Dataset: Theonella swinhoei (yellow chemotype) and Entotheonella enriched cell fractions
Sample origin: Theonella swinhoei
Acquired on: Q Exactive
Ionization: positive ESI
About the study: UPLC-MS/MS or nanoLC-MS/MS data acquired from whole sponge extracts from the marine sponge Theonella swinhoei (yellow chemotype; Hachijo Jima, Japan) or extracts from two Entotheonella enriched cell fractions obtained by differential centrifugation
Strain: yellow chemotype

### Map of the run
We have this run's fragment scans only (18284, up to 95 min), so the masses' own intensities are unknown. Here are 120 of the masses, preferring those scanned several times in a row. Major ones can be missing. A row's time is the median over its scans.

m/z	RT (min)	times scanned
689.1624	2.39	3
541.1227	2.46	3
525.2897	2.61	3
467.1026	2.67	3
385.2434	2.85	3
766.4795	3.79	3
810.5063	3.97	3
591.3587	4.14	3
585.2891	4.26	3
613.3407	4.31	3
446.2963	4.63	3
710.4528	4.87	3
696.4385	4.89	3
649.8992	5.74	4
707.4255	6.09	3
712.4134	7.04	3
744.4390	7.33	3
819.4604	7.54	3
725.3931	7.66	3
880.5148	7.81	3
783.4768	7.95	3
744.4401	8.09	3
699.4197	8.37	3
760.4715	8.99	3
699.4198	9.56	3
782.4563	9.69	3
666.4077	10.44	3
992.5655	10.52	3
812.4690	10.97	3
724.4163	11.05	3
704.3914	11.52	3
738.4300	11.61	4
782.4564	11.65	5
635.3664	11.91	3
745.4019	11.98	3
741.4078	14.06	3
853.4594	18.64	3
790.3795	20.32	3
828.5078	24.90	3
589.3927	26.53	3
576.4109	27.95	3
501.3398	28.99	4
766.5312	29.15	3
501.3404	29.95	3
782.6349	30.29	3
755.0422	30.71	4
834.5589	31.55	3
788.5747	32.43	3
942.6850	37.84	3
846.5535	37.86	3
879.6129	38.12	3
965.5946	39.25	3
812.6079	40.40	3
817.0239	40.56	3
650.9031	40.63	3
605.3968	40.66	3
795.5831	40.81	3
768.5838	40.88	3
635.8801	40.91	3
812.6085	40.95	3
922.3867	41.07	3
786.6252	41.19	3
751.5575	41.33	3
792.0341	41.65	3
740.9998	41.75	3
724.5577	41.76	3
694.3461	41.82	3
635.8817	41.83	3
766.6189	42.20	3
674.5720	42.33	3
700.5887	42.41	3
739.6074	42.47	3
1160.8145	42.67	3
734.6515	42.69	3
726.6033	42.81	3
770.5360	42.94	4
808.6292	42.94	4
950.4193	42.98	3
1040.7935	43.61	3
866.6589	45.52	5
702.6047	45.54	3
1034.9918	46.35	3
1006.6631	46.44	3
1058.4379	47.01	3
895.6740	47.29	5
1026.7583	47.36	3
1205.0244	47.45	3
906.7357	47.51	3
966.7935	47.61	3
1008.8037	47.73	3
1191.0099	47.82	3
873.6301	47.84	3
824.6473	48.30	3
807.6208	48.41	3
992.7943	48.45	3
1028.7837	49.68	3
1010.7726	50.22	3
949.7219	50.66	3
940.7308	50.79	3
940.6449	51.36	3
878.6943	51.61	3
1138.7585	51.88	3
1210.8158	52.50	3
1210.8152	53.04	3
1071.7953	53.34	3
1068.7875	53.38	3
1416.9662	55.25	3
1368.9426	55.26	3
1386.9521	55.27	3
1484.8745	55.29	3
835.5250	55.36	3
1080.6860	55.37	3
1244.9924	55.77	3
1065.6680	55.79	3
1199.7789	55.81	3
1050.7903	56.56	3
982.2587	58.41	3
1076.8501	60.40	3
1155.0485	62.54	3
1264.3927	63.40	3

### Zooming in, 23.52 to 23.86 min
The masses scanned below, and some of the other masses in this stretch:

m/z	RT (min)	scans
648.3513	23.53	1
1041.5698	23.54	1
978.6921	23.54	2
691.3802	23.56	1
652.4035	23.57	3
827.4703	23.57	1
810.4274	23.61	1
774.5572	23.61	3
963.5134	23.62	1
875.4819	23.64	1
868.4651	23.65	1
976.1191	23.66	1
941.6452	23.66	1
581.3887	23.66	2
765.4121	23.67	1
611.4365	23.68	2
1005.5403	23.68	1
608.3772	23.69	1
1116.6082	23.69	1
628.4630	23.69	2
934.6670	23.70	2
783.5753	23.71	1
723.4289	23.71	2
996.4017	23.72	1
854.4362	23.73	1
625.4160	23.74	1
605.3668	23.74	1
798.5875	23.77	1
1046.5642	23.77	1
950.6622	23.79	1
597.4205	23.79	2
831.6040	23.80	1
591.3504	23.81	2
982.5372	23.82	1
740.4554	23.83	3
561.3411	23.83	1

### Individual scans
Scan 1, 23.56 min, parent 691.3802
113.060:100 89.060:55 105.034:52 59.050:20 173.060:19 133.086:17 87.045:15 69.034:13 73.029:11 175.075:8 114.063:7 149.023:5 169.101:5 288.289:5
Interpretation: Ranked ion formulas (unconfirmed): C41H55O9+, score 0.09. By mass alone: 89.060 C4H9O2+, 87.045 C4H7O2+, 73.029 C3H5O2+, 59.050 C3H7O+.

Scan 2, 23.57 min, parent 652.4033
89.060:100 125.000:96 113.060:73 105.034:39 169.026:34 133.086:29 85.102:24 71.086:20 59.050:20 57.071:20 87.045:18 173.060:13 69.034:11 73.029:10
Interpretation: By mass alone: 89.060 C4H9O2+, 87.045 C4H7O2+, 85.102 C6H13+, 73.029 C3H5O2+, 71.086 C5H11+, 59.050 C3H7O+, 57.071 C4H9+.

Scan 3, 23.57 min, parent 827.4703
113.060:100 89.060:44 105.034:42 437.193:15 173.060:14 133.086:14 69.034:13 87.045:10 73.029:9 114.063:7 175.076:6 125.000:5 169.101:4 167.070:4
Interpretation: By mass alone: 89.060 C4H9O2+, 87.045 C4H7O2+, 73.029 C3H5O2+.

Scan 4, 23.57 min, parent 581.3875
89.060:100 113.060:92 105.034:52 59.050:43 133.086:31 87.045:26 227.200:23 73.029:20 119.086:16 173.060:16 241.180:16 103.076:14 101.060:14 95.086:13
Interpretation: Ranked ion formulas (unconfirmed): C29H57O11+, score 0.18. By mass alone: 89.060 C4H9O2+, 87.045 C4H7O2+, 73.029 C3H5O2+, 59.050 C3H7O+.

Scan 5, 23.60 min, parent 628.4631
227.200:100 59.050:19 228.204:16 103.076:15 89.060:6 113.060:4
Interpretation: Ion C31H66NO11+, likely [M+NH4]+ of C31H62O11; structure open. (p = 0.97).
Fragment ions:
  m/z 59.050 C3H7O+
  m/z 89.060 C4H9O2+
  m/z 103.076 C5H11O2+
  m/z 227.200 C14H27O2+
Candidates for C31H62O11 [M+NH4]+, with the chance of each:
  CCCCCCCCCCCC(=O)OCCOCCOCCOCCOCCOCCOCCOCCOCCOC 59%
  none of these 41%

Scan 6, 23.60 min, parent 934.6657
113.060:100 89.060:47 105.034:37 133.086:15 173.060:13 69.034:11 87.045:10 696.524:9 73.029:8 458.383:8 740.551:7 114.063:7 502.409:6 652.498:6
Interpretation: By mass alone: 89.060 C4H9O2+, 87.045 C4H7O2+, 73.029 C3H5O2+.

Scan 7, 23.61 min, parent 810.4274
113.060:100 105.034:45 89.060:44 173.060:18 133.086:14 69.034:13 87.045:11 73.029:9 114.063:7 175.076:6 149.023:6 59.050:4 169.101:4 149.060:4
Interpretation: By mass alone: 89.060 C4H9O2+, 87.045 C4H7O2+, 73.029 C3H5O2+.

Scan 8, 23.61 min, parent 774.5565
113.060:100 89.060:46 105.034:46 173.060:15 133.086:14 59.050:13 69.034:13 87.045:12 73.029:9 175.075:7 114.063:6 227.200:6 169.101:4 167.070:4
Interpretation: By mass alone: 89.060 C4H9O2+, 87.045 C4H7O2+, 73.029 C3H5O2+, 59.050 C3H7O+.

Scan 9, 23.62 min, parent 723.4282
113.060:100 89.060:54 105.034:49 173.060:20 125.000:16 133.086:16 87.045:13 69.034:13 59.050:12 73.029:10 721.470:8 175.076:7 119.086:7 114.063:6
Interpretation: Tentative composition C34H68KO13+. Another ion of the same compound would help confirm this. (p = 0.70).
Fragment ions:
  m/z 59.050 C3H7O+
  m/z 69.034 C4H5O+
  m/z 73.029 C3H5O2+
  m/z 87.045 C4H7O2+
  m/z 89.060 C4H9O2+
  m/z 105.034 C7H5O+
  m/z 113.060 C6H9O2+
  m/z 119.086 C9H11+
  m/z 125.000 C4H6KO2+
  m/z 175.076 C11H11O2+

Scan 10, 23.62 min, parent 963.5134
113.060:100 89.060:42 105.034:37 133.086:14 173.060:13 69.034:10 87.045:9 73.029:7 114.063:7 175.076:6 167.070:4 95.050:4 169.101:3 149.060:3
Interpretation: By mass alone: 89.060 C4H9O2+, 87.045 C4H7O2+, 73.029 C3H5O2+.

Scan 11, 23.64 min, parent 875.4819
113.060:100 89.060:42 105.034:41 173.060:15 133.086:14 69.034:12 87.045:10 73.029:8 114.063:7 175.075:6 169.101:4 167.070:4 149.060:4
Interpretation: By mass alone: 89.060 C4H9O2+, 87.045 C4H7O2+, 73.029 C3H5O2+.

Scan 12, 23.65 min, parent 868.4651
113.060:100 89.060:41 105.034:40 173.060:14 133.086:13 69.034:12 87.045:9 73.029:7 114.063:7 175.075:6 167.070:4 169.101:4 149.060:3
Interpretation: By mass alone: 89.060 C4H9O2+, 87.045 C4H7O2+, 73.029 C3H5O2+.

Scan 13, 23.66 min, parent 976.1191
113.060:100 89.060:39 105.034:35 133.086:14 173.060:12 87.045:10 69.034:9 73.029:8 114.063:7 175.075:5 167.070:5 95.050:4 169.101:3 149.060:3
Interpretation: By mass alone: 89.060 C4H9O2+, 87.045 C4H7O2+, 73.029 C3H5O2+.

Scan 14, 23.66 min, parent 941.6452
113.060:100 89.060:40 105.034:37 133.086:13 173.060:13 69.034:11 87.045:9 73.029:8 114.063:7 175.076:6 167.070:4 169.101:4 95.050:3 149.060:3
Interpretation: By mass alone: 89.060 C4H9O2+, 87.045 C4H7O2+, 73.029 C3H5O2+.

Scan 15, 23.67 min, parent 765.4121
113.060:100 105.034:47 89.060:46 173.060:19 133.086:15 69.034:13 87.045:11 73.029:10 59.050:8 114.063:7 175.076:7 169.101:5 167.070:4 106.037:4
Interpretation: By mass alone: 89.060 C4H9O2+, 87.045 C4H7O2+, 73.029 C3H5O2+, 59.050 C3H7O+.

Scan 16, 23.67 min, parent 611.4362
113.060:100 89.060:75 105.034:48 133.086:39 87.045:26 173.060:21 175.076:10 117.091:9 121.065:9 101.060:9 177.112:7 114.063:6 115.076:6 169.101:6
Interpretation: Tentative composition C31H63O11+. Another ion of the same compound would help confirm this. (p = 0.82).
Fragment ions:
  m/z 87.045 C4H7O2+
  m/z 89.060 C4H9O2+
  m/z 101.060 C5H9O2+
  m/z 105.034 C7H5O+
  m/z 113.060 C6H9O2+
  m/z 115.076 C6H11O2+
  m/z 117.091 C6H13O2+
  m/z 121.065 C8H9O+
  m/z 169.101 C13H13+
  m/z 175.076 C11H11O2+
  m/z 177.112 C8H17O4+

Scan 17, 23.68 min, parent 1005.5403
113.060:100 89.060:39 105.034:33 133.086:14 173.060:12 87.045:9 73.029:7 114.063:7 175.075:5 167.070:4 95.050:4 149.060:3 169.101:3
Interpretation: By mass alone: 89.060 C4H9O2+, 87.045 C4H7O2+, 73.029 C3H5O2+.

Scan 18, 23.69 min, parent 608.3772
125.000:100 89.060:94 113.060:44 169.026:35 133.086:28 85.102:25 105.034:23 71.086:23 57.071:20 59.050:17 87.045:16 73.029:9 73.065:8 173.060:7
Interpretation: The ion is C28H59KNO10+. Another ion of the same compound would help confirm this. (p = 0.90).
Fragment ions:
  m/z 57.071 C4H9+
  m/z 59.050 C3H7O+
  m/z 71.086 C5H11+
  m/z 73.029 C3H5O2+
  m/z 73.065 C4H9O+
  m/z 85.102 C6H13+
  m/z 87.045 C4H7O2+
  m/z 89.060 C4H9O2+
  m/z 105.034 C7H5O+
  m/z 113.060 C6H9O2+
  m/z 125.000 C4H6KO2+
  m/z 169.026 C6H10KO3+

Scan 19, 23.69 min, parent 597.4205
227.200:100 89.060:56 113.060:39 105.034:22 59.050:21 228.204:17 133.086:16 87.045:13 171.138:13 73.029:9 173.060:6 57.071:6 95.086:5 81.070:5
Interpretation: Tentative composition C30H61O11+. (p = 0.68).
Fragment ions:
  m/z 57.071 C4H9+
  m/z 59.050 C3H7O+
  m/z 73.029 C3H5O2+
  m/z 81.070 C6H9+
  m/z 87.045 C4H7O2+
  m/z 89.060 C4H9O2+
  m/z 95.086 C7H11+
  m/z 105.034 C7H5O+
  m/z 113.060 C6H9O2+
  m/z 171.138 C10H19O2+
  m/z 227.200 C14H27O2+
Candidates for C30H60O11 [M+H]+, with the chance of each:
  CCCCCCCCCCCC(=O)OCCOCCOCCOCCOCCOCCOCCOCCOCCO 28%
  none of these 72%

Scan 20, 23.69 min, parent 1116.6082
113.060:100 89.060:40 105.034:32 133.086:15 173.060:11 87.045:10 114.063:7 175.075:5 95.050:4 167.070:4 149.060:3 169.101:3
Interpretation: By mass alone: 89.060 C4H9O2+, 87.045 C4H7O2+.

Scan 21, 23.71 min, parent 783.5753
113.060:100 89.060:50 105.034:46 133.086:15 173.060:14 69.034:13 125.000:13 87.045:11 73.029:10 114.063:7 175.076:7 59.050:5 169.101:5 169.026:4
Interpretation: By mass alone: 89.060 C4H9O2+, 87.045 C4H7O2+, 73.029 C3H5O2+, 59.050 C3H7O+.

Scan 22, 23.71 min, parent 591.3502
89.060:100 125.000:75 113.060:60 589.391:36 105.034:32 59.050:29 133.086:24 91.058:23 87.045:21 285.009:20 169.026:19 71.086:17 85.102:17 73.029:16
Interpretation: [M+K]+ of C28H56O10; a weak lead is CCCCCCCCCCCC(=O)OCCOCCOCCOCCOCCOCCOCCOCCO or something close to it. (p = 0.59). Likely class: Fatty Acyls. Another ion of the same compound would help confirm this.
Fragment ions:
  m/z 59.050 C3H7O+
  m/z 71.086 C5H11+
  m/z 73.029 C3H5O2+
  m/z 85.102 C6H13+
  m/z 87.045 C4H7O2+
  m/z 89.060 C4H9O2+
  m/z 105.034 C7H5O+
  m/z 113.060 C6H9O2+
  m/z 125.000 C4H6KO2+
  m/z 169.026 C6H10KO3+

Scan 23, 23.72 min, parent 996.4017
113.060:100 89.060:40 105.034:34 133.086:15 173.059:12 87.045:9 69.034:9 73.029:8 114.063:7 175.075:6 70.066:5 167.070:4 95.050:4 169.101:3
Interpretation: By mass alone: 89.060 C4H9O2+, 87.045 C4H7O2+, 73.029 C3H5O2+, 70.066 C4H8N+.

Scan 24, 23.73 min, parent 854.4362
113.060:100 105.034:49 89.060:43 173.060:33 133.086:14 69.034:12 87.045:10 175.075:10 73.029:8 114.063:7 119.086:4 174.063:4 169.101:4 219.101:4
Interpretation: By mass alone: 89.060 C4H9O2+, 87.045 C4H7O2+, 73.029 C3H5O2+.

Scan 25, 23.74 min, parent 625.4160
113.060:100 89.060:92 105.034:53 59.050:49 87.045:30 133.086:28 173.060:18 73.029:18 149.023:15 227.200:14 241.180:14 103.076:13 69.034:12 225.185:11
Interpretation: Ranked ion formulas (unconfirmed): C31H61O12+, score 0.15. By mass alone: 89.060 C4H9O2+, 87.045 C4H7O2+, 73.029 C3H5O2+, 59.050 C3H7O+.

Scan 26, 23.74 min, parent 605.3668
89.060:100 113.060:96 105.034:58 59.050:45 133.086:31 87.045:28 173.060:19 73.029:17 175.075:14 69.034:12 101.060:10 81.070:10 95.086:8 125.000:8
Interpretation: [M+K]+ of C29H58O10; a weak lead is CCCCCCCCCCCC(=O)OCCOCCOCCOCCOCCOCCOCCOCCOC or something close to it. Another ion of the same compound would help confirm this. (p = 0.58).
Fragment ions:
  m/z 59.050 C3H7O+
  m/z 69.034 C4H5O+
  m/z 73.029 C3H5O2+
  m/z 81.070 C6H9+
  m/z 87.045 C4H7O2+
  m/z 89.060 C4H9O2+
  m/z 95.086 C7H11+
  m/z 101.060 C5H9O2+
  m/z 105.034 C7H5O+
  m/z 113.060 C6H9O2+
  m/z 125.000 C4H6KO2+
  m/z 175.075 C11H11O2+

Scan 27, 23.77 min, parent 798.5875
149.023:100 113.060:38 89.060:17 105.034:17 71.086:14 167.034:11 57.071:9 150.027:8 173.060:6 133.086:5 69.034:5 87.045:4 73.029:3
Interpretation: By mass alone: 89.060 C4H9O2+, 71.086 C5H11+, 57.071 C4H9+.

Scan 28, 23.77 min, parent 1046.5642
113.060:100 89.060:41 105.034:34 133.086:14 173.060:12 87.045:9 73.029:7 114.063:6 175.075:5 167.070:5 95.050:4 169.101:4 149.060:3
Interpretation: By mass alone: 89.060 C4H9O2+, 87.045 C4H7O2+, 73.029 C3H5O2+.

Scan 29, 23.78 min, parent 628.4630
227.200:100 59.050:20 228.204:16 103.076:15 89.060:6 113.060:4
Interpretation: Ion C31H66NO11+, likely [M+NH4]+ of C31H62O11; structure open. (p = 0.97).
Fragment ions:
  m/z 59.050 C3H7O+
  m/z 89.060 C4H9O2+
  m/z 103.076 C5H11O2+
  m/z 227.200 C14H27O2+
Candidates for C31H62O11 [M+NH4]+, with the chance of each:
  CCCCCCCCCCCC(=O)OCCOCCOCCOCCOCCOCCOCCOCCOCCOC 59%
  none of these 41%

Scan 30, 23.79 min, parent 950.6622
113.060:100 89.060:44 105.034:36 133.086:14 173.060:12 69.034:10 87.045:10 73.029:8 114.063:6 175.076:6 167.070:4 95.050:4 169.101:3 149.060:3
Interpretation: By mass alone: 89.060 C4H9O2+, 87.045 C4H7O2+, 73.029 C3H5O2+.

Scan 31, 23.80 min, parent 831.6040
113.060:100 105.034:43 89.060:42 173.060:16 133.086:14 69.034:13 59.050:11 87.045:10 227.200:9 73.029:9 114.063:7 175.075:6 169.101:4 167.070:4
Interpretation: By mass alone: 89.060 C4H9O2+, 87.045 C4H7O2+, 73.029 C3H5O2+, 59.050 C3H7O+.

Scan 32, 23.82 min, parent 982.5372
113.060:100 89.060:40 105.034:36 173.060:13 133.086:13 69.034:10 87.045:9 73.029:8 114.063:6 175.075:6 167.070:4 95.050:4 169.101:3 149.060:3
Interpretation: By mass alone: 89.060 C4H9O2+, 87.045 C4H7O2+, 73.029 C3H5O2+.

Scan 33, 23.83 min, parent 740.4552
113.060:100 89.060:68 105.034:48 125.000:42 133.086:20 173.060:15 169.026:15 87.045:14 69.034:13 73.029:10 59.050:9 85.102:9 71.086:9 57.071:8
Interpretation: By mass alone: 89.060 C4H9O2+, 87.045 C4H7O2+, 85.102 C6H13+, 73.029 C3H5O2+, 71.086 C5H11+, 59.050 C3H7O+, 57.071 C4H9+.

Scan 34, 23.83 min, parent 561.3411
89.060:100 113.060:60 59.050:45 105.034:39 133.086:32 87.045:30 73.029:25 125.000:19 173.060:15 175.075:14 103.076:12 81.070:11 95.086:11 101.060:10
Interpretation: [M+K]+ of C27H54O9; a weak lead is CCCCCCCCCCCC(=O)OCCOCCOCCOCCOCCOCCOCCOC or something close to it. Another ion of the same compound would help confirm this. (p = 0.57).
Fragment ions:
  m/z 59.050 C3H7O+
  m/z 73.029 C3H5O2+
  m/z 81.070 C6H9+
  m/z 87.045 C4H7O2+
  m/z 89.060 C4H9O2+
  m/z 95.086 C7H11+
  m/z 101.060 C5H9O2+
  m/z 103.076 C5H11O2+
  m/z 105.034 C7H5O+
  m/z 113.060 C6H9O2+
  m/z 125.000 C4H6KO2+
  m/z 175.075 C11H11O2+

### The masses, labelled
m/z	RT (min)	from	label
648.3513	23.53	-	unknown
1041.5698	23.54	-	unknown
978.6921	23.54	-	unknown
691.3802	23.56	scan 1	unknown
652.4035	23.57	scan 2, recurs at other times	unknown (perhaps background, or a peak's tail)
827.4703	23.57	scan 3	unknown
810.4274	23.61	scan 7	unknown
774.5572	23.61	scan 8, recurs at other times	unknown (perhaps background, or a peak's tail)
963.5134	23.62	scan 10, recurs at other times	unknown (perhaps background, or a peak's tail)
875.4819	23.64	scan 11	unknown
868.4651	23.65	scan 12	unknown
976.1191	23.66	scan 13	unknown
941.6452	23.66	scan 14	unknown
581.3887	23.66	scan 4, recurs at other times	unknown (perhaps background, or a peak's tail)
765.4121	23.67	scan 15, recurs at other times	unknown (perhaps background, or a peak's tail)
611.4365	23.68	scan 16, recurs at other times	tentatively C31H63O11+ (perhaps background, or a peak's tail)
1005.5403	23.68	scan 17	unknown
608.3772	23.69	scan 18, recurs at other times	probably C28H59KNO10+ (perhaps background, or a peak's tail)
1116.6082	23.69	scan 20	unknown
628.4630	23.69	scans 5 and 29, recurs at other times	probably C31H62O11 [M+NH4]+ (perhaps background, or a peak's tail)
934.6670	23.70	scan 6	unknown
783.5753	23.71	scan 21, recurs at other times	unknown (perhaps background, or a peak's tail)
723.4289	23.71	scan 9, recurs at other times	tentatively C34H68KO13+ (perhaps background, or a peak's tail)
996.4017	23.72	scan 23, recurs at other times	unknown (perhaps background, or a peak's tail)
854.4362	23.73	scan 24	unknown
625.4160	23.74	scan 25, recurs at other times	unknown (perhaps background, or a peak's tail)
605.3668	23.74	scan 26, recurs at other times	tentatively CCCCCCCCCCCC(=O)OCCOCCOCCOCCOCCOCCOCCOCCOC or an isomer, C29H58O10 [M+K]+, usually a lab contaminant (perhaps background, or a peak's tail)
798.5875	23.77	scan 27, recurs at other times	unknown (perhaps background, or a peak's tail)
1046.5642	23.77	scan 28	unknown
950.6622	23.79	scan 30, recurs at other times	unknown (perhaps background, or a peak's tail)
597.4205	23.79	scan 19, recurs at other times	tentatively C30H61O11+ (perhaps background, or a peak's tail)
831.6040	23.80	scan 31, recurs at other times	unknown (perhaps background, or a peak's tail)
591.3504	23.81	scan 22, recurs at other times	tentatively CCCCCCCCCCCC(=O)OCCOCCOCCOCCOCCOCCOCCOCCO or an isomer, C28H56O10 [M+K]+, usually a lab contaminant (perhaps background, or a peak's tail)
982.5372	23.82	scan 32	unknown
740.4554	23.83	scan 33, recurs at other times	unknown (perhaps background, or a peak's tail)
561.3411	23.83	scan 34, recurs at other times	tentatively CCCCCCCCCCCC(=O)OCCOCCOCCOCCOCCOCCOCCOC or an isomer, C27H54O9 [M+K]+, usually a lab contaminant (perhaps background, or a peak's tail)